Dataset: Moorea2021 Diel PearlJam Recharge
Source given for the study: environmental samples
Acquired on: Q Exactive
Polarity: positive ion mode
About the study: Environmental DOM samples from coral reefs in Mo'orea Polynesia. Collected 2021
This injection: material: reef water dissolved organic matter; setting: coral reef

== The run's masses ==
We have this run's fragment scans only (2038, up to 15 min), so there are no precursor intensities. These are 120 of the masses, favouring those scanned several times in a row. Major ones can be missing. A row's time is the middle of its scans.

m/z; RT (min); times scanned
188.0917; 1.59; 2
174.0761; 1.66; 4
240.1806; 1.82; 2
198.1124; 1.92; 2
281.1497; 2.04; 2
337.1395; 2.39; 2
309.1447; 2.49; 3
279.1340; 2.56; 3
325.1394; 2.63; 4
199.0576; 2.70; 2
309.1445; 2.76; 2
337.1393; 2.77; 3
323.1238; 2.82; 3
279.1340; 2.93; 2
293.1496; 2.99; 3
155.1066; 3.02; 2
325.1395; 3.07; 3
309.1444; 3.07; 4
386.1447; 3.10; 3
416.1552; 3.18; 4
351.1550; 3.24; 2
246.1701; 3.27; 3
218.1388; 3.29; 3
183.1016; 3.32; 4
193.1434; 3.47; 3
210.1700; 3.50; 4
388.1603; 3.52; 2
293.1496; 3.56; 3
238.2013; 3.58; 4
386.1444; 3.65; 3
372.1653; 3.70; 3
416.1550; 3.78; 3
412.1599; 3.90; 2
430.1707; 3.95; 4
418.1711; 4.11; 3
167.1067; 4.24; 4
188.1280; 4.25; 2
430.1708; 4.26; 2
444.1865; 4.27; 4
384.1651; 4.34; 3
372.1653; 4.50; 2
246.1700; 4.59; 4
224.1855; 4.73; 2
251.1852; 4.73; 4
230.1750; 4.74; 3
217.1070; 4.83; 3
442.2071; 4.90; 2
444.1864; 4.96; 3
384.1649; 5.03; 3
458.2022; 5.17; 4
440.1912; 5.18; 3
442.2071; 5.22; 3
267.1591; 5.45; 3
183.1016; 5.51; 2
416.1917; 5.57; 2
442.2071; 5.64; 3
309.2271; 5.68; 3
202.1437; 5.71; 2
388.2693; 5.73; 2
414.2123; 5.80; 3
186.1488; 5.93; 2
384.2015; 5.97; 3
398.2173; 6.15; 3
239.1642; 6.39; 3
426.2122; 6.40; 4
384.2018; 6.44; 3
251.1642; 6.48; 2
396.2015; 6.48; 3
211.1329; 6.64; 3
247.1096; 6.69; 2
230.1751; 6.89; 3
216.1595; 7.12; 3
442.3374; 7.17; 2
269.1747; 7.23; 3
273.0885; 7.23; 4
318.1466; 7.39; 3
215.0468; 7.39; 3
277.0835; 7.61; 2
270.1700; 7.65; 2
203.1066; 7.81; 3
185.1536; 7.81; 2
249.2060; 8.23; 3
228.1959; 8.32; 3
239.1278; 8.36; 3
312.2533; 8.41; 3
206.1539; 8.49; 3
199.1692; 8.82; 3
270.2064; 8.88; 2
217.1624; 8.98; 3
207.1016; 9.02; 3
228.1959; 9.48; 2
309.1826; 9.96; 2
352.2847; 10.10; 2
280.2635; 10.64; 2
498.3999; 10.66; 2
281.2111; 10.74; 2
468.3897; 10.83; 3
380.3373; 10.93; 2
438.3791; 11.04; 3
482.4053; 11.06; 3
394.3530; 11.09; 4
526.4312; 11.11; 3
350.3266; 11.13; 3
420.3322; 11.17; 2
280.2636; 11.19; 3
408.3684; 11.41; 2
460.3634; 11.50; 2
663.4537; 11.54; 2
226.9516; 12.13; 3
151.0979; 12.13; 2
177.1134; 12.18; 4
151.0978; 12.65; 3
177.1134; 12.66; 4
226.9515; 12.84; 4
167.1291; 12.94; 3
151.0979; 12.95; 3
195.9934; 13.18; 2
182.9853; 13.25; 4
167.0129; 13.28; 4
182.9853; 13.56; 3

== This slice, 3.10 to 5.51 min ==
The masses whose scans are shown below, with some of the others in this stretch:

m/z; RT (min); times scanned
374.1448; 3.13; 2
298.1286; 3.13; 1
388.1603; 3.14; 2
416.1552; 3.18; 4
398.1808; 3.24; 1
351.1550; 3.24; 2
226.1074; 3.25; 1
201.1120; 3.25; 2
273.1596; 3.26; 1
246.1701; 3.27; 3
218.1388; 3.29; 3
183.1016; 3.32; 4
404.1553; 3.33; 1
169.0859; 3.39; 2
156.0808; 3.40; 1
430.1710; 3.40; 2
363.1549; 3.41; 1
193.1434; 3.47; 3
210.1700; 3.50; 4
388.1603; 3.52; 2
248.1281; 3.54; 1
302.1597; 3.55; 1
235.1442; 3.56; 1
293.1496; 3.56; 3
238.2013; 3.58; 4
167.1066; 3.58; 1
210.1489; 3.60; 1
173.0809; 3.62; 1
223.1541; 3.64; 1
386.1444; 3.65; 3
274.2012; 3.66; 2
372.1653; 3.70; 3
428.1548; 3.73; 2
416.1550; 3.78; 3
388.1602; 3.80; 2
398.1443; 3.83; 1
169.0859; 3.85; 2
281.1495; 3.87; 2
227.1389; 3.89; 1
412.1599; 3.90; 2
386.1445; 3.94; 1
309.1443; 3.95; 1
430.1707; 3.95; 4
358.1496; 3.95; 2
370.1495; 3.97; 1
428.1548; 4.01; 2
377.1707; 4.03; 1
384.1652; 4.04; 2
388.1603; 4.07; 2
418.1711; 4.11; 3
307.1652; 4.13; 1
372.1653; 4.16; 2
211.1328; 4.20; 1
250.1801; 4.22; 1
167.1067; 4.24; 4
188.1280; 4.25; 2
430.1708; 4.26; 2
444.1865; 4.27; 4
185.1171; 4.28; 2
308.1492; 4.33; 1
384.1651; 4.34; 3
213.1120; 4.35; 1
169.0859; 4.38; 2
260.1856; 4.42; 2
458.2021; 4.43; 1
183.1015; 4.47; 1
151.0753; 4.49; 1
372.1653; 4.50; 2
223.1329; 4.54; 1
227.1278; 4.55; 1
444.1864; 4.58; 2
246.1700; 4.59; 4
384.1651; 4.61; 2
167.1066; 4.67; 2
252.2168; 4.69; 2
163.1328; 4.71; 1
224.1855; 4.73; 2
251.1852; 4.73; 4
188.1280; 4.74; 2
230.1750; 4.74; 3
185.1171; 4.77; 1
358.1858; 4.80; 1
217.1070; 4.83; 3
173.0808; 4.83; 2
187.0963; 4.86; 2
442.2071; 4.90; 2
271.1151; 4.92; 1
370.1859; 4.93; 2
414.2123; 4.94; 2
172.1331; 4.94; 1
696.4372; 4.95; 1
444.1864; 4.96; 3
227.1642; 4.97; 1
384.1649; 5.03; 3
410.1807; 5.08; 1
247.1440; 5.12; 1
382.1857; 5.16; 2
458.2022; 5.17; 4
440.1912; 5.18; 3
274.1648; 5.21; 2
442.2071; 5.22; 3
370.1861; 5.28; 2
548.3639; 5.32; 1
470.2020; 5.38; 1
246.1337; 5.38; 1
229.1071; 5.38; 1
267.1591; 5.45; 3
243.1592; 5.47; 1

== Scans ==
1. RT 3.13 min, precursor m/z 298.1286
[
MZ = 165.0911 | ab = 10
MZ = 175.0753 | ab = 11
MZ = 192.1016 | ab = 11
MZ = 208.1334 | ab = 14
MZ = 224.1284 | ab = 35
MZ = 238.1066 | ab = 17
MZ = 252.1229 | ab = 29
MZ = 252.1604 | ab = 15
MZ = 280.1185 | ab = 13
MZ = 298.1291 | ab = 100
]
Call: Ion C14H20NO6+, likely [M+H]+ of C14H19NO6; structure open. Estimated probability 0.85.
Peaks:
  298.1291 C14H20NO6+ (precursor)
  280.1185 C14H18NO5+ (loss of H2O)
  252.1229 C13H18NO4+ (loss of CH2O2)
  224.1284 C12H18NO3+ (loss of C2H2O3)
  208.1334 C12H18NO2+ (loss of C2H2O4)
  192.1016 C11H14NO2+
  175.0753 C11H11O2+
  165.0911 C10H13O2+

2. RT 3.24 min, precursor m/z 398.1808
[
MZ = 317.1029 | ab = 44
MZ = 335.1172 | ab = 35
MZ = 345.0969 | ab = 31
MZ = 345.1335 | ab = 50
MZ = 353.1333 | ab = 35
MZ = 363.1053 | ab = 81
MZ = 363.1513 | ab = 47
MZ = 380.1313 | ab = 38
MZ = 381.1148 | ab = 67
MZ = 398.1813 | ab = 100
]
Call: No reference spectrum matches. Formula: undetermined.

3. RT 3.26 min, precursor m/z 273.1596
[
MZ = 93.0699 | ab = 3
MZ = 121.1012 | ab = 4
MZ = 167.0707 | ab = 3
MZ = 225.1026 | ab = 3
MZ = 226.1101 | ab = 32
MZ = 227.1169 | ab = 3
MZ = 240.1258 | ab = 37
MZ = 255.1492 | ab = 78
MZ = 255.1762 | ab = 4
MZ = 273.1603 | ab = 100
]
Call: Ion C16H21N2O2+, likely [M+H]+ of C16H20N2O2; structure open. Estimated probability 0.92.
Peaks:
  273.1603 C16H21N2O2+ (precursor)
  255.1492 C16H19N2O+ (loss of H2O)
  240.1258 C15H16N2O+•
  226.1101 C14H14N2O+•
  225.1026 C14H13N2O+
  121.1012 C9H13+

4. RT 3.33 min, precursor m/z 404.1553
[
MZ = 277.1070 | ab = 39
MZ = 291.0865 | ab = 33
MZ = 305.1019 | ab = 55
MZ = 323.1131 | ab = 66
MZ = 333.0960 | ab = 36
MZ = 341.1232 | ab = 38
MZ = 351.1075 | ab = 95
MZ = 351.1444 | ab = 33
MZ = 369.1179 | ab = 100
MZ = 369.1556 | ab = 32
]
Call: Ion C17H26NO10+, likely [M+NH4]+ of C17H22O10; structure open. Estimated probability 0.97.
Peaks:
  369.1179 C17H21O9+ (loss of H2O + NH3)
  351.1075 C17H19O8+ (loss of 2 H2O + NH3)
  341.1232 C16H21O8+ (loss of CH5NO2)
  323.1131 C16H19O7+
  305.1019 C16H17O6+
  291.0865 C15H15O6+
  277.1070 C15H17O5+

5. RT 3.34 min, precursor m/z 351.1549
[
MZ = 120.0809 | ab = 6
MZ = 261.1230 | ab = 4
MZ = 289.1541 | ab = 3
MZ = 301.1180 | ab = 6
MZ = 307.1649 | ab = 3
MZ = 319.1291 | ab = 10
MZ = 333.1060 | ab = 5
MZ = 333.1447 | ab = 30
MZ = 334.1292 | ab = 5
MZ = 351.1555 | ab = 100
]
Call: The ion is C17H23N2O6+. Estimated probability 0.99.
Peaks:
  351.1555 C17H23N2O6+ (precursor)
  334.1292 C17H20NO6+ (loss of NH3)
  333.1447 C17H21N2O5+ (loss of H2O)
  319.1291 C16H19N2O5+ (loss of CH4O)
  307.1649 C16H23N2O4+ (loss of CO2)
  301.1180 C16H17N2O4+
  289.1541 C16H21N2O3+ (loss of CH2O3)
  261.1230 C14H17N2O3+ (loss of C3H6O3)
  120.0809 C8H10N+

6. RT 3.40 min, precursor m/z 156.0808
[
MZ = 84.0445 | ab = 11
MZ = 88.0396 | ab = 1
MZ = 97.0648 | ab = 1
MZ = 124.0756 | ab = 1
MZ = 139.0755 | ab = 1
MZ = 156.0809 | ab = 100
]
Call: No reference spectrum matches. Formula: undetermined.

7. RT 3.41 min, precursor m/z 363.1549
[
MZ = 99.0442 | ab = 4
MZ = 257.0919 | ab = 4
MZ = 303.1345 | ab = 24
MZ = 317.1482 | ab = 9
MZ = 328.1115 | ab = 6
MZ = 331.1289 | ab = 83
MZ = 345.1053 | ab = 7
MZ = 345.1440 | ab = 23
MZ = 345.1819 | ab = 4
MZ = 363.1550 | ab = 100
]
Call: Ion C18H23N2O6+, likely [M+H]+ of C18H22N2O6; structure open. Estimated probability 0.92.
Peaks:
  363.1550 C18H23N2O6+ (precursor)
  345.1440 C18H21N2O5+ (loss of H2O)
  331.1289 C17H19N2O5+ (loss of CH4O)
  303.1345 C16H19N2O4+ (loss of C2H4O2)
  257.0919 C14H13N2O3+
  99.0442 C5H7O2+

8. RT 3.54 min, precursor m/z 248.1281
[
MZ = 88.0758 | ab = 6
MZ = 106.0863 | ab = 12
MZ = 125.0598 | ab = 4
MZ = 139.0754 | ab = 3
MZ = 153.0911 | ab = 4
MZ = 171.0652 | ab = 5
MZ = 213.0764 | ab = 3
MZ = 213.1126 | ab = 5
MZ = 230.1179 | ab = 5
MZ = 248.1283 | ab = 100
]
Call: Tentative composition C14H18NO3+. Estimated probability 0.84.
Peaks:
  248.1283 C14H18NO3+ (precursor)
  230.1179 C14H16NO2+ (loss of H2O)
  153.0911 C9H13O2+ (loss of C5H5NO)
  139.0754 C8H11O2+
  125.0598 C7H9O2+
  106.0863 C4H12NO2+
  88.0758 C4H10NO+

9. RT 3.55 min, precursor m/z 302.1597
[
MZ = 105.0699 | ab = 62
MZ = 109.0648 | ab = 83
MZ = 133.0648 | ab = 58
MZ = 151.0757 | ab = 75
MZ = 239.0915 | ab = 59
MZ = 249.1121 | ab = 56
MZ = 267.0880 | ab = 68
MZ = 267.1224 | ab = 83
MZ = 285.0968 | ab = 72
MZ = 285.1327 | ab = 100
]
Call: The ion is C14H24NO6+. Estimated probability 0.99.
Peaks:
  285.1327 C14H21O6+ (loss of NH3)
  267.1224 C14H19O5+ (loss of H2O + NH3)
  249.1121 C14H17O4+ (loss of 2 H2O + NH3)
  239.0915 C12H15O5+
  151.0757 C9H11O2+
  133.0648 C9H9O+
  109.0648 C7H9O+
  105.0699 C8H9+

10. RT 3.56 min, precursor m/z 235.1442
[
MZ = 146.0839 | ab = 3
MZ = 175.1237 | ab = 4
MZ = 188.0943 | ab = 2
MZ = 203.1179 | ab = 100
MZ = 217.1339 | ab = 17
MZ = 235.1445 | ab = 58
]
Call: Ion C13H19N2O2+, likely [M+H]+ of C13H18N2O2; structure open. Estimated probability 0.74.
Peaks:
  235.1445 C13H19N2O2+ (precursor)
  217.1339 C13H17N2O+ (loss of H2O)
  203.1179 C12H15N2O+ (loss of CH4O)
  175.1237 C11H15N2+ (loss of C2H4O2)

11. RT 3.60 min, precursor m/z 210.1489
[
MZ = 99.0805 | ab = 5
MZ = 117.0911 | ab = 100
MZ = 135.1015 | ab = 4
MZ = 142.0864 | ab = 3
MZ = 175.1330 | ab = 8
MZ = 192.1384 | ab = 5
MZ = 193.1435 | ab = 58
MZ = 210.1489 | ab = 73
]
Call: The ion is C12H20NO2+. Estimated probability 0.99.
Peaks:
  210.1489 C12H20NO2+ (precursor)
  192.1384 C12H18NO+ (loss of H2O)
  117.0911 C6H13O2+ (loss of C6H7N)
  99.0805 C6H11O+

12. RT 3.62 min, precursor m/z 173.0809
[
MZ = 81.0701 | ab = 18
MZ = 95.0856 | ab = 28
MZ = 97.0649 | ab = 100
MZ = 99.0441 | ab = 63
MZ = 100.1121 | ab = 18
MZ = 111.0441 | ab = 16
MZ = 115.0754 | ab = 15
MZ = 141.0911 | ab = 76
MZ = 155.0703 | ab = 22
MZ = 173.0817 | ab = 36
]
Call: The ion is C8H13O4+. Possibly formed in the source. Estimated probability 1.00.
Peaks:
  173.0817 C8H13O4+ (precursor)
  155.0703 C8H11O3+ (loss of H2O)
  115.0754 C6H11O2+ (loss of C2H2O2)
  111.0441 C6H7O2+ (loss of C2H6O2)
  99.0441 C5H7O2+ (loss of C3H6O2)
  97.0649 C6H9O+ (loss of C2H4O3)
  95.0856 C7H11+ (loss of CH2O4)
  81.0701 C6H9+ (loss of C2H4O4)

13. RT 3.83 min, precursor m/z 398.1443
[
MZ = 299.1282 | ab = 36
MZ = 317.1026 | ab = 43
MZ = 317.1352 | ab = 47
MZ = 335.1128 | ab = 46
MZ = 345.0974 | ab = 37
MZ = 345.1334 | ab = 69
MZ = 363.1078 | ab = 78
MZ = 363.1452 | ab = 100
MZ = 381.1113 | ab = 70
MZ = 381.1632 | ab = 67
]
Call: The ion is C18H24NO9+. Estimated probability 0.95.
Peaks:
  363.1078 C18H19O8+ (loss of H2O + NH3)
  345.0974 C18H17O7+ (loss of 2 H2O + NH3)
  335.1128 C17H19O7+ (loss of CH5NO2)
  317.1026 C17H17O6+

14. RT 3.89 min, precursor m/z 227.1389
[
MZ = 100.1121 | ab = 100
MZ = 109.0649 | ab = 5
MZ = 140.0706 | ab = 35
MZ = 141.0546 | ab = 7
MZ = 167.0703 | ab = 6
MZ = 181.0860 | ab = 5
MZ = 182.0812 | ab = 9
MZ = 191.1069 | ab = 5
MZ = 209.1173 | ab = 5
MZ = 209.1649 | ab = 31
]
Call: The ion is C11H19N2O3+. Estimated probability 0.99.
Peaks:
  182.0812 C9H12NO3+ (loss of C2H7N)
  181.0860 C10H13O3+ (loss of CH6N2)
  167.0703 C9H11O3+ (loss of C2H8N2)
  141.0546 C7H9O3+ (loss of C4H10N2)
  140.0706 C7H10NO2+ (loss of C4H9NO)
  109.0649 C7H9O+
  100.1121 C6H14N+

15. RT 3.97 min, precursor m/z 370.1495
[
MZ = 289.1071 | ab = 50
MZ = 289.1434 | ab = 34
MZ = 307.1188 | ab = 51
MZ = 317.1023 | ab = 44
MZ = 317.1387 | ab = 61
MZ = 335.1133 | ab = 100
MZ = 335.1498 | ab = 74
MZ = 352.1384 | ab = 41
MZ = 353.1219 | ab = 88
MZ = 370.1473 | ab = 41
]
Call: The ion is C17H24NO8+. Estimated probability 0.99.
Peaks:
  370.1473 C17H24NO8+ (precursor)
  352.1384 C17H22NO7+ (loss of H2O)
  335.1133 C17H19O7+ (loss of H2O + NH3)
  317.1023 C17H17O6+ (loss of 2 H2O + NH3)
  307.1188 C16H19O6+ (loss of CH5NO2)
  289.1071 C16H17O5+

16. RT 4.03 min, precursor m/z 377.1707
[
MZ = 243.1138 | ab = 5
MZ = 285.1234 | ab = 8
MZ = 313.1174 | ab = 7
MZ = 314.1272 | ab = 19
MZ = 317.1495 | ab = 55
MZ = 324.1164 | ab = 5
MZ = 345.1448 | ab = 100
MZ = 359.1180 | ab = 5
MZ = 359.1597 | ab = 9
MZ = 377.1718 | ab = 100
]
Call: Ion C19H25N2O6+, likely [M+H]+ of C19H24N2O6; structure open. Estimated probability 0.94.
Peaks:
  377.1718 C19H25N2O6+ (precursor)
  359.1597 C19H23N2O5+ (loss of H2O)
  345.1448 C18H21N2O5+ (loss of CH4O)
  317.1495 C17H21N2O4+ (loss of C2H4O2)
  314.1272 C17H18N2O4+•
  285.1234 C16H17N2O3+ (loss of C3H8O3)
  243.1138 C14H15N2O2+

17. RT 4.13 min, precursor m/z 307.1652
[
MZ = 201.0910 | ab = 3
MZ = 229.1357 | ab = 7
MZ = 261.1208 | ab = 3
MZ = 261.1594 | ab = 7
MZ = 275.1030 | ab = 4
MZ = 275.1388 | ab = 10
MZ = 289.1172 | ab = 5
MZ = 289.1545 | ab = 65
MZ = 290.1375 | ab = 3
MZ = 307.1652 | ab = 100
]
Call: Ion C16H23N2O4+, likely [M+H]+ of C16H22N2O4; structure open. Estimated probability 0.74.
Peaks:
  307.1652 C16H23N2O4+ (precursor)
  289.1545 C16H21N2O3+ (loss of H2O)
  275.1388 C15H19N2O3+ (loss of CH4O)
  261.1594 C15H21N2O2+ (loss of CH2O2)
  201.0910 C13H13O2+

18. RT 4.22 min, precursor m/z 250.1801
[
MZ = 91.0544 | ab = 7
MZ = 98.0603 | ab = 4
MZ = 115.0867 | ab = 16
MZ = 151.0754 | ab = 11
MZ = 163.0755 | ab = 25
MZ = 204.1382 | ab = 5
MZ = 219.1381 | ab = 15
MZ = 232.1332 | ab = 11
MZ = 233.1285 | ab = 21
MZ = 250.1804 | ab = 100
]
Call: Ion C15H24NO2+, likely [M+H]+ of C15H23NO2; structure open. Estimated probability 0.95.
Possible structures for C15H23NO2 [M+H]+ (probability):
  Lophocerine, COc1cc2c(cc1O)C(CC(C)C)N(C)CC2, p=0.47
  other, p=0.53
Peaks:
  250.1804 C15H24NO2+ (precursor)
  219.1381 C14H19O2+ (loss of CH5N)
  204.1382 C13H18NO+ (loss of C2H6O)
  163.0755 C10H11O2+ (loss of C5H13N)
  151.0754 C9H11O2+ (loss of C6H13N)
  98.0603 C5H8NO+
  91.0544 C7H7+

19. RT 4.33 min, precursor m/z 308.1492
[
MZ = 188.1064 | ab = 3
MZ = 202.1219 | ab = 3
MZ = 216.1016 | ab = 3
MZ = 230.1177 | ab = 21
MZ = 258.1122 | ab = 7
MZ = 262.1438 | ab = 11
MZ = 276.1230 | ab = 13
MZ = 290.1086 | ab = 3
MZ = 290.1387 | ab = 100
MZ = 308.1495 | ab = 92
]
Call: Ion C16H22NO5+, likely [M+H]+ of C16H21NO5; structure open. Estimated probability 0.98.
Peaks:
  308.1495 C16H22NO5+ (precursor)
  290.1387 C16H20NO4+ (loss of H2O)
  276.1230 C15H18NO4+ (loss of CH4O)
  262.1438 C15H20NO3+ (loss of CH2O2)
  258.1122 C15H16NO3+
  230.1177 C14H16NO2+ (loss of C2H6O3)

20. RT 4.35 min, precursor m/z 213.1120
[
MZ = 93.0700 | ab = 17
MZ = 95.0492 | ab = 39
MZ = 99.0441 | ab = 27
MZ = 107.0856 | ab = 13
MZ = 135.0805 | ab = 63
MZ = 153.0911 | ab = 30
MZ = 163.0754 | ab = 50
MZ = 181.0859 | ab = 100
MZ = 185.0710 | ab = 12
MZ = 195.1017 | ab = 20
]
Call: The ion is C11H17O4+. Estimated probability 1.00.
Peaks:
  195.1017 C11H15O3+ (loss of H2O)
  181.0859 C10H13O3+ (loss of CH4O)
  163.0754 C10H11O2+
  153.0911 C9H13O2+ (loss of C2H4O2)
  135.0805 C9H11O+ (loss of C2H6O3)
  107.0856 C8H11+
  99.0441 C5H7O2+
  95.0492 C6H7O+
  93.0700 C7H9+

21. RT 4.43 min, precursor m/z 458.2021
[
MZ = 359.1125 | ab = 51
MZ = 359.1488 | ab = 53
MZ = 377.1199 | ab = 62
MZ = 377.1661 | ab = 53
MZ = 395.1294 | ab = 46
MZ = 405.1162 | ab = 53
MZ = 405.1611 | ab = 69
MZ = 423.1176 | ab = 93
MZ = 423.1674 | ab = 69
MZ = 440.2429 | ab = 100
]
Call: Ion C21H32NO10+, likely [M+NH4]+ of C21H28O10; structure open.

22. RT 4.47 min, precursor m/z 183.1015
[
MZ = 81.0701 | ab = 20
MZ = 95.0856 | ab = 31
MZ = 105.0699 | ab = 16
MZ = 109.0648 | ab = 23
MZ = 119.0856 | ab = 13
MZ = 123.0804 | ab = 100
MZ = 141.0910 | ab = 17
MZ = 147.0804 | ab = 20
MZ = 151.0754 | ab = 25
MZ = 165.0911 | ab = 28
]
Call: Level 3: related to the [M+H]+ ion of Cantharidin, CC12C(=O)OC(=O)C1(C)C1CCC2O1, with +H2 -O (-13.9793 Da). So [M+H]+ of C10H14O3. Treat the relationship as a lead only.
Peaks:
  165.0911 C10H13O2+ (loss of H2O)
  151.0754 C9H11O2+ (loss of CH4O)
  141.0910 C8H13O2+ (loss of C2H2O)
  123.0804 C8H11O+ (loss of C2H4O2)
  119.0856 C9H11+ (loss of CH2O2 + H2O)
  109.0648 C7H9O+ (loss of C3H6O2)
  105.0699 C8H9+ (loss of C2H6O3)
  95.0856 C7H11+ (loss of C3H4O3)
  81.0701 C6H9+

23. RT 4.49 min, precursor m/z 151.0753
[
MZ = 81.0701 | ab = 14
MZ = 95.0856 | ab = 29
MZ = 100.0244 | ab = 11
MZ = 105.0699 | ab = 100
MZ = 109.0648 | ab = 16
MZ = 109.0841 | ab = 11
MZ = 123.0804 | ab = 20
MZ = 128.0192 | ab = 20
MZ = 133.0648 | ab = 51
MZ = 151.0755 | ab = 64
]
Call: The ion is C9H11O2+. Estimated probability 1.00.
Peaks:
  151.0755 C9H11O2+ (precursor)
  133.0648 C9H9O+ (loss of H2O)
  123.0804 C8H11O+ (loss of CO)
  109.0648 C7H9O+ (loss of C2H2O)
  105.0699 C8H9+ (loss of CH2O2)
  95.0856 C7H11+ (loss of C2O2)
  81.0701 C6H9+ (loss of C3H2O2)

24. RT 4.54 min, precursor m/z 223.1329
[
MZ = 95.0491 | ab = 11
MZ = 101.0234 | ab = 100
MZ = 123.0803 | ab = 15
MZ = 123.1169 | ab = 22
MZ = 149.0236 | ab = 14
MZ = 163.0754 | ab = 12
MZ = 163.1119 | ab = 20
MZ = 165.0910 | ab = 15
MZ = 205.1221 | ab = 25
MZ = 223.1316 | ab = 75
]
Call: The ion is C13H19O3+. Estimated probability 1.00.
Peaks:
  223.1316 C13H19O3+ (precursor)
  205.1221 C13H17O2+ (loss of H2O)
  165.0910 C10H13O2+ (loss of C3H6O)
  163.1119 C11H15O+ (loss of C2H4O2)
  163.0754 C10H11O2+ (loss of C3H8O)
  123.1169 C9H15+
  123.0803 C8H11O+
  101.0234 C4H5O3+
  95.0491 C6H7O+

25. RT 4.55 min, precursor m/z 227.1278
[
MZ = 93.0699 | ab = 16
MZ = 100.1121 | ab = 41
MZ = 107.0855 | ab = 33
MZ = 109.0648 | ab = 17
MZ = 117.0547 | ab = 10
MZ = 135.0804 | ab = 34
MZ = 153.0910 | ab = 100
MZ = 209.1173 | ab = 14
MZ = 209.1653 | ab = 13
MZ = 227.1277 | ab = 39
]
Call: Ion C12H19O4+, likely [M+H]+ of C12H18O4; structure open. Estimated probability 0.96.
Peaks:
  227.1277 C12H19O4+ (precursor)
  209.1173 C12H17O3+ (loss of H2O)
  153.0910 C9H13O2+ (loss of C3H6O2)
  135.0804 C9H11O+ (loss of C3H8O3)
  117.0547 C5H9O3+
  109.0648 C7H9O+
  107.0855 C8H11+
  93.0699 C7H9+

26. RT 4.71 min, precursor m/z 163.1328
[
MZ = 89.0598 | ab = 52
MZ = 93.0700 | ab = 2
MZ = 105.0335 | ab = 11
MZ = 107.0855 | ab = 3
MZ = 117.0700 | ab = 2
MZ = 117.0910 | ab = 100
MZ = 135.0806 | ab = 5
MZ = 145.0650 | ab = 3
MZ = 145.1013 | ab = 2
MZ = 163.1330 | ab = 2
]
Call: Ion C8H19O3+, likely [M+H]+ of C8H18O3; structure open. Estimated probability 0.99.
Possible structures for C8H18O3 [M+H]+ (probability):
  Diethylene glycol diethyl ether, CCOCCOCCOCC, p=0.31
  2,2-diethoxy-1-methoxypropane, CCOC(C)(COC)OCC, p=0.12
  1,1,2-triethoxyethane, CCOCC(OCC)OCC, p=0.05
  1,1-diethoxy-3-methoxypropane, CCOC(CCOC)OCC, p=0.03
  1,1-diethoxy-2-methoxypropane, CCOC(OCC)C(C)OC, p=0.03
  other, p=0.46
Peaks:
  163.1330 C8H19O3+ (precursor)
  117.0910 C6H13O2+ (loss of C2H6O)
  89.0598 C4H9O2+ (loss of C4H10O)

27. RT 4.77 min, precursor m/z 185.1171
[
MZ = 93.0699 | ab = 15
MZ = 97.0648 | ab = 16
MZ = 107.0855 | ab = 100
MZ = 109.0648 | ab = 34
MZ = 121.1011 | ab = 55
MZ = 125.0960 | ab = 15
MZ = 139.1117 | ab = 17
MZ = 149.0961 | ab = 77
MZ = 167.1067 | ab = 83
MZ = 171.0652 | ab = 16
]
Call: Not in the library, but it fragments like Loliolide (CC1(C)CC(O)CC2(C)OC(=O)C=C12) offset by -12.0000 = -C. That gives C10H16O3 ([M+H]+). The formula is firmer than the structure.
Peaks:
  167.1067 C10H15O2+ (loss of H2O)
  149.0961 C10H13O+ (loss of 2 H2O)
  139.1117 C9H15O+ (loss of CH2O2)
  125.0960 C8H13O+ (loss of C2H4O2)
  121.1011 C9H13+ (loss of CH2O2 + H2O)
  109.0648 C7H9O+ (loss of C3H8O2)
  107.0855 C8H11+ (loss of C2H6O3)
  97.0648 C6H9O+ (loss of C4H8O2)
  93.0699 C7H9+ (loss of C3H8O3)

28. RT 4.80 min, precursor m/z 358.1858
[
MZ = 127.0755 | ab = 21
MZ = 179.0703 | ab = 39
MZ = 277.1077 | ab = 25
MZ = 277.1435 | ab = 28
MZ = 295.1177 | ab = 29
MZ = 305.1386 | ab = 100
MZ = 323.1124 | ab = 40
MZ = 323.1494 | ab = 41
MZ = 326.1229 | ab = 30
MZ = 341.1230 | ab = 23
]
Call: Ion C17H28NO7+, likely [M+NH4]+ of C17H24O7; structure open. Estimated probability 0.90.
Peaks:
  323.1494 C17H23O6+ (loss of H2O + NH3)
  305.1386 C17H21O5+ (loss of 2 H2O + NH3)
  295.1177 C15H19O6+
  277.1435 C16H21O4+
  277.1077 C15H17O5+
  179.0703 C10H11O3+
  127.0755 C7H11O2+

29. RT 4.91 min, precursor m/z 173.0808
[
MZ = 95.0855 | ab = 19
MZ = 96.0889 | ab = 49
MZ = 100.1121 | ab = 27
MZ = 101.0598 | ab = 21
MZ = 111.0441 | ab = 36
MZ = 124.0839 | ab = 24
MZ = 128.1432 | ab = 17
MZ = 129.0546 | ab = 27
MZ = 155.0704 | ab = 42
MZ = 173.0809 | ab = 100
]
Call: The ion is C8H13O4+. Possibly formed in the source. Estimated probability 0.99.
Peaks:
  173.0809 C8H13O4+ (precursor)
  155.0704 C8H11O3+ (loss of H2O)
  129.0546 C6H9O3+ (loss of C2H4O)
  111.0441 C6H7O2+ (loss of C2H6O2)
  101.0598 C5H9O2+ (loss of C3H4O2)
  95.0855 C7H11+ (loss of CH2O4)

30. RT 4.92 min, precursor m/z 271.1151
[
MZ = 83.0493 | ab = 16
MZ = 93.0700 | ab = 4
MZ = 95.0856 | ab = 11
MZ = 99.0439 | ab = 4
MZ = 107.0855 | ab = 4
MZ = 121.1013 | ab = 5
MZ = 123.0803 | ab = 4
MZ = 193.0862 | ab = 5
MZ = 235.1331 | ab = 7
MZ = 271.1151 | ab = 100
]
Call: Ion C11H20NaO6+, likely [M+Na]+ of C11H20O6; structure open. This ion alone may not settle the call. Estimated probability 0.93.
Peaks:
  271.1151 C11H20NaO6+ (precursor)
  193.0862 C11H13O3+
  123.0803 C8H11O+
  121.1013 C9H13+
  107.0855 C8H11+
  99.0439 C5H7O2+
  95.0856 C7H11+
  93.0700 C7H9+
  83.0493 C5H7O+

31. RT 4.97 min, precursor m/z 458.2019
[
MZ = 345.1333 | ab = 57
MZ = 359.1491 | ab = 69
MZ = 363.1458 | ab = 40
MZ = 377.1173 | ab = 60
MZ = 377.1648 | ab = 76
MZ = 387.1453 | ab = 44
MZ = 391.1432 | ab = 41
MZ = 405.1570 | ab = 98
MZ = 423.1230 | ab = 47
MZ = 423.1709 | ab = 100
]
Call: The ion is C21H32NO10+. This ion alone may not settle the call.

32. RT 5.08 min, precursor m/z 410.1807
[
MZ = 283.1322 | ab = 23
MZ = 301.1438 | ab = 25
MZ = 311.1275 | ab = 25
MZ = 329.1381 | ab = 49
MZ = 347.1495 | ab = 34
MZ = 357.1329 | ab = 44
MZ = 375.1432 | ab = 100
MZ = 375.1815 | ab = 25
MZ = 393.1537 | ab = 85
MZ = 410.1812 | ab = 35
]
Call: Ion C20H28NO8+, likely [M+NH4]+ of C20H24O8; structure open. Estimated probability 0.95.
Peaks:
  410.1812 C20H28NO8+ (precursor)
  393.1537 C20H25O8+ (loss of NH3)
  375.1432 C20H23O7+ (loss of H2O + NH3)
  357.1329 C20H21O6+ (loss of 2 H2O + NH3)
  347.1495 C19H23O6+ (loss of CH5NO2)
  329.1381 C19H21O5+
  311.1275 C19H19O4+
  301.1438 C18H21O4+
  283.1322 C18H19O3+

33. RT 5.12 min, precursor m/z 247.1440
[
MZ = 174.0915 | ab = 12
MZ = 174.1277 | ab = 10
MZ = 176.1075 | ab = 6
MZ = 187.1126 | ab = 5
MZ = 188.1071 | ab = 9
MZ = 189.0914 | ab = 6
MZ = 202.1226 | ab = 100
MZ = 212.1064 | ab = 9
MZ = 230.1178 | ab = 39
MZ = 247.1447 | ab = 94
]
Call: The ion is C14H19N2O2+. Estimated probability 1.00.
Peaks:
  247.1447 C14H19N2O2+ (precursor)
  230.1178 C14H16NO2+ (loss of NH3)
  212.1064 C14H14NO+ (loss of H2O + NH3)
  202.1226 C13H16NO+ (loss of CH3NO)
  189.0914 C12H13O2+ (loss of C2H6N2)
  188.1071 C12H14NO+ (loss of C2H5NO)
  187.1126 C13H15O+ (loss of CH4N2O)
  176.1075 C11H14NO+ (loss of C3H5NO)
  174.1277 C12H16N+ (loss of C2H3NO2)
  174.0915 C11H12NO+ (loss of C3H7NO)

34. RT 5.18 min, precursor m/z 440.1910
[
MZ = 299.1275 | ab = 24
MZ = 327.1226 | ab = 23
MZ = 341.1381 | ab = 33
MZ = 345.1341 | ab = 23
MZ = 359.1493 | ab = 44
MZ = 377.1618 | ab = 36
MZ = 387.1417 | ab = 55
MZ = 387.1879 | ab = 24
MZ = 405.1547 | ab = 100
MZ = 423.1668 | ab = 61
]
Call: The ion is C21H30NO9+. Estimated probability 1.00.
Peaks:
  405.1547 C21H25O8+ (loss of H2O + NH3)
  387.1879 C18H29NO8+•
  359.1493 C20H23O6+
  345.1341 C19H21O6+
  341.1381 C20H21O5+
  327.1226 C19H19O5+
  299.1275 C18H19O4+

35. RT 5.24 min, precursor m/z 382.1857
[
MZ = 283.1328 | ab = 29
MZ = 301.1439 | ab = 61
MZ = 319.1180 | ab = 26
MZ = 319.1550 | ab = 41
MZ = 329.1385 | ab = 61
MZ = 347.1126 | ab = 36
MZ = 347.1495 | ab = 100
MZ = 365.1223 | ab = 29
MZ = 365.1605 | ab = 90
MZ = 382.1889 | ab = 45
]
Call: The ion is C19H28NO7+. Estimated probability 1.00.
Peaks:
  382.1889 C19H28NO7+ (precursor)
  365.1605 C19H25O7+ (loss of NH3)
  347.1495 C19H23O6+ (loss of H2O + NH3)
  329.1385 C19H21O5+ (loss of 2 H2O + NH3)
  319.1550 C18H23O5+ (loss of CH5NO2)
  319.1180 C17H19O6+
  301.1439 C18H21O4+
  283.1328 C18H19O3+

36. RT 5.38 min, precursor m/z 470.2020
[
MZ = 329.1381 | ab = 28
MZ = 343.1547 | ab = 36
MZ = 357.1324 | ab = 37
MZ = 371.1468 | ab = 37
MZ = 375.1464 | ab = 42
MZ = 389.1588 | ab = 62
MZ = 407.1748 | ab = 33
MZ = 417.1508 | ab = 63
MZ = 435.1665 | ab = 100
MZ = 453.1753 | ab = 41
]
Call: Ion C22H32NO10+, likely [M+NH4]+ of C22H28O10; structure open. Estimated probability 0.93.
Peaks:
  453.1753 C22H29O10+ (loss of NH3)
  435.1665 C22H27O9+ (loss of H2O + NH3)
  389.1588 C21H25O7+
  343.1547 C20H23O5+
  329.1381 C19H21O5+

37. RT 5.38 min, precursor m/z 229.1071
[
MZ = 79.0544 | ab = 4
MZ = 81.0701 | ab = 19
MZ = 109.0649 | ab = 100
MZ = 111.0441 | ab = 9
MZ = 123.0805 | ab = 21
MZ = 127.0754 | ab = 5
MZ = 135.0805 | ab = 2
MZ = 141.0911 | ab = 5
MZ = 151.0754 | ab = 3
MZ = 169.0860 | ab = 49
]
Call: The ion is C11H17O5+. Estimated probability 1.00.
Peaks:
  169.0860 C9H13O3+ (loss of C2H4O2)
  141.0911 C8H13O2+ (loss of C3H4O3)
  127.0754 C7H11O2+
  123.0805 C8H11O+
  111.0441 C6H7O2+
  109.0649 C7H9O+
  81.0701 C6H9+

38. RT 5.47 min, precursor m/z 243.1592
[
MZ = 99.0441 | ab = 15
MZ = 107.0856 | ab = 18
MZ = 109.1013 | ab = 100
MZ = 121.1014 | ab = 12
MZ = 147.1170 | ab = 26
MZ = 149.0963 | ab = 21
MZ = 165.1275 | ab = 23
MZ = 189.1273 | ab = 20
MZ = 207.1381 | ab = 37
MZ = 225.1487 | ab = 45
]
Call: Ion C13H23O4+, likely [M+H]+ of C13H22O4; structure open. Estimated probability 0.95.
Peaks:
  225.1487 C13H21O3+ (loss of H2O)
  207.1381 C13H19O2+ (loss of 2 H2O)
  189.1273 C13H17O+ (loss of 3 H2O)
  165.1275 C11H17O+ (loss of C2H6O3)
  149.0963 C10H13O+
  147.1170 C11H15+
  121.1014 C9H13+
  109.1013 C8H13+
  107.0856 C8H11+
  99.0441 C5H7O2+

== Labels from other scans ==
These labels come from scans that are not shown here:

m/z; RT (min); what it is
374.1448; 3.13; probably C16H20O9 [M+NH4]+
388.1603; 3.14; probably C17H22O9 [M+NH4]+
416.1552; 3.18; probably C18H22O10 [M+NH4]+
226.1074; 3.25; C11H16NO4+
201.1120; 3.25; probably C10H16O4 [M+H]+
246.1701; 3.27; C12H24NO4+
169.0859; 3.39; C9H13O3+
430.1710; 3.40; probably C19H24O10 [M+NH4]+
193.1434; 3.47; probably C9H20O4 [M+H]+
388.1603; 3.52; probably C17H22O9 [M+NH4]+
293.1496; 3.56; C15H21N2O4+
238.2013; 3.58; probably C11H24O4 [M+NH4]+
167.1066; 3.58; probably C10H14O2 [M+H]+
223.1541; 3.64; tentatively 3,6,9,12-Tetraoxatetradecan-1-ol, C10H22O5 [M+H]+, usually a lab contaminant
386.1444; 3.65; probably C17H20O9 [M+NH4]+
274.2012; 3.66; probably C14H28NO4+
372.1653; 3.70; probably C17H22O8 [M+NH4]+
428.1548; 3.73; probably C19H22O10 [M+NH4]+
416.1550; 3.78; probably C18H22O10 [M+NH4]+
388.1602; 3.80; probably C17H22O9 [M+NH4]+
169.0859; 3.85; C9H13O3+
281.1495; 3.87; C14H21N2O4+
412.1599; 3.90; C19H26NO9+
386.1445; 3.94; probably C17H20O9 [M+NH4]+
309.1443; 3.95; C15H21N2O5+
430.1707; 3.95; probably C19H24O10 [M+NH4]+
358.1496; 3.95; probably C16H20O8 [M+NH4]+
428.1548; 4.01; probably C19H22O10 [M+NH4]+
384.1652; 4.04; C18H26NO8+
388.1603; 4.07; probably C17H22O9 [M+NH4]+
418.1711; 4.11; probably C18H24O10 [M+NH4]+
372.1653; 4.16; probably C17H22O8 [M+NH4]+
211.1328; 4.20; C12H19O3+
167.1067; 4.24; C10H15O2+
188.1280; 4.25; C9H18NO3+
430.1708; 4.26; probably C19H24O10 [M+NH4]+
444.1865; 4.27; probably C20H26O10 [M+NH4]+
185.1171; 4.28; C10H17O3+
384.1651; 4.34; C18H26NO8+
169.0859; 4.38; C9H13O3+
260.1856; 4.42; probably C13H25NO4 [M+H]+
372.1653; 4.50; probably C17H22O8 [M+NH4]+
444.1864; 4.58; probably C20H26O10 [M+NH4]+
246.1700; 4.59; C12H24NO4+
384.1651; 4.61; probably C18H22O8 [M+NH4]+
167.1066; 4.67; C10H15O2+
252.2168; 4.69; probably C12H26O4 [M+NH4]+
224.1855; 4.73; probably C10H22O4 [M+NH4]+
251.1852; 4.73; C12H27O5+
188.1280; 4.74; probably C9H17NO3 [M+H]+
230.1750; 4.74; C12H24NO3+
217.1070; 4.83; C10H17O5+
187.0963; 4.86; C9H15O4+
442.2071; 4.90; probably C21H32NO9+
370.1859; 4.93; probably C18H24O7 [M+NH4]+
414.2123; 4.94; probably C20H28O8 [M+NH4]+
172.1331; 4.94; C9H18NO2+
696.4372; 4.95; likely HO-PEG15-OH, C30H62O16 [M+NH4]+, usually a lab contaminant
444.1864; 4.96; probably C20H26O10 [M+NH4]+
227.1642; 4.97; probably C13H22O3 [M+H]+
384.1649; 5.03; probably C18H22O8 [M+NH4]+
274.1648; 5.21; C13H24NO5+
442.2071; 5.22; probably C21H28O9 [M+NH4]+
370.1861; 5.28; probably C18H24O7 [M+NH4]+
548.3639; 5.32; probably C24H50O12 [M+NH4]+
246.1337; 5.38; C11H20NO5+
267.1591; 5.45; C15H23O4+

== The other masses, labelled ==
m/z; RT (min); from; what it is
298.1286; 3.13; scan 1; probably C14H19NO6 [M+H]+
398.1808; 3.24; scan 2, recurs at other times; unknown (perhaps background, or a peak's tail)
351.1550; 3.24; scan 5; C17H23N2O6+
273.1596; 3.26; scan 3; probably C16H20N2O2 [M+H]+
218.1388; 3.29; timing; probably [M+NH4]+ of the molecule that gives 201.1120 (C10H16O4)
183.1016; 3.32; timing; probably [M+H-H2O]+ of the molecule that gives 201.1120 (C10H16O4)
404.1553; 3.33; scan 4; probably C17H22O10 [M+NH4]+
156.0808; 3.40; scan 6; unknown
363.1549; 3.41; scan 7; probably C18H22N2O6 [M+H]+
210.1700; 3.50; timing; probably [M+NH4]+ of the molecule that gives 193.1434 (C9H20O4)
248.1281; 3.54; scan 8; tentatively C14H18NO3+
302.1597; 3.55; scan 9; C14H24NO6+
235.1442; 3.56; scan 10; probably C13H18N2O2 [M+H]+
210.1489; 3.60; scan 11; C12H20NO2+
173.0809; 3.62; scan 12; C8H13O4+
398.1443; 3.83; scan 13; C18H24NO9+
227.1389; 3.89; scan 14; C11H19N2O3+
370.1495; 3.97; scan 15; C17H24NO8+
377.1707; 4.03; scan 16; probably C19H24N2O6 [M+H]+
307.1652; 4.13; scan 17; probably C16H22N2O4 [M+H]+
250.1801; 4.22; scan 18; probably C15H23NO2 [M+H]+
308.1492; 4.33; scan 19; probably C16H21NO5 [M+H]+
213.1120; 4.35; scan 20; C11H17O4+
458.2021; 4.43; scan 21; probably C21H28O10 [M+NH4]+
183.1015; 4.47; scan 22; probably C10H14O3 [M+H]+
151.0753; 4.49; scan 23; C9H11O2+
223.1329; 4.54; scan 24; C13H19O3+
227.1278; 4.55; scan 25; probably C12H18O4 [M+H]+
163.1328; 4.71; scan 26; probably C8H18O3 [M+H]+
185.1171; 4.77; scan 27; probably C10H16O3 [M+H]+
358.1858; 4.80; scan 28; probably C17H24O7 [M+NH4]+
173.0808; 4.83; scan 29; C8H13O4+
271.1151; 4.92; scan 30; probably C11H20O6 [M+Na]+
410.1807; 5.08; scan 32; probably C20H24O8 [M+NH4]+
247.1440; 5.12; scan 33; C14H19N2O2+
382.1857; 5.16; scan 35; C19H28NO7+
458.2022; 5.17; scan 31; probably C21H32NO10+
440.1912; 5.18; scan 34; C21H30NO9+
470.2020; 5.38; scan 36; probably C22H28O10 [M+NH4]+
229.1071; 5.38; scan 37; C11H17O5+
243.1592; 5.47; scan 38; probably C13H22O4 [M+H]+

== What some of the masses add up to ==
- At 3.25 min, 3 masses probably come from one molecule, C10H16O4: 201.1120 [M+H]+, 218.1388 [M+NH4]+ and 183.1016 [M+H-H2O]+.
- At 3.47 min, 2 masses probably come from one molecule, C9H20O4: 193.1434 [M+H]+ and 210.1700 [M+NH4]+.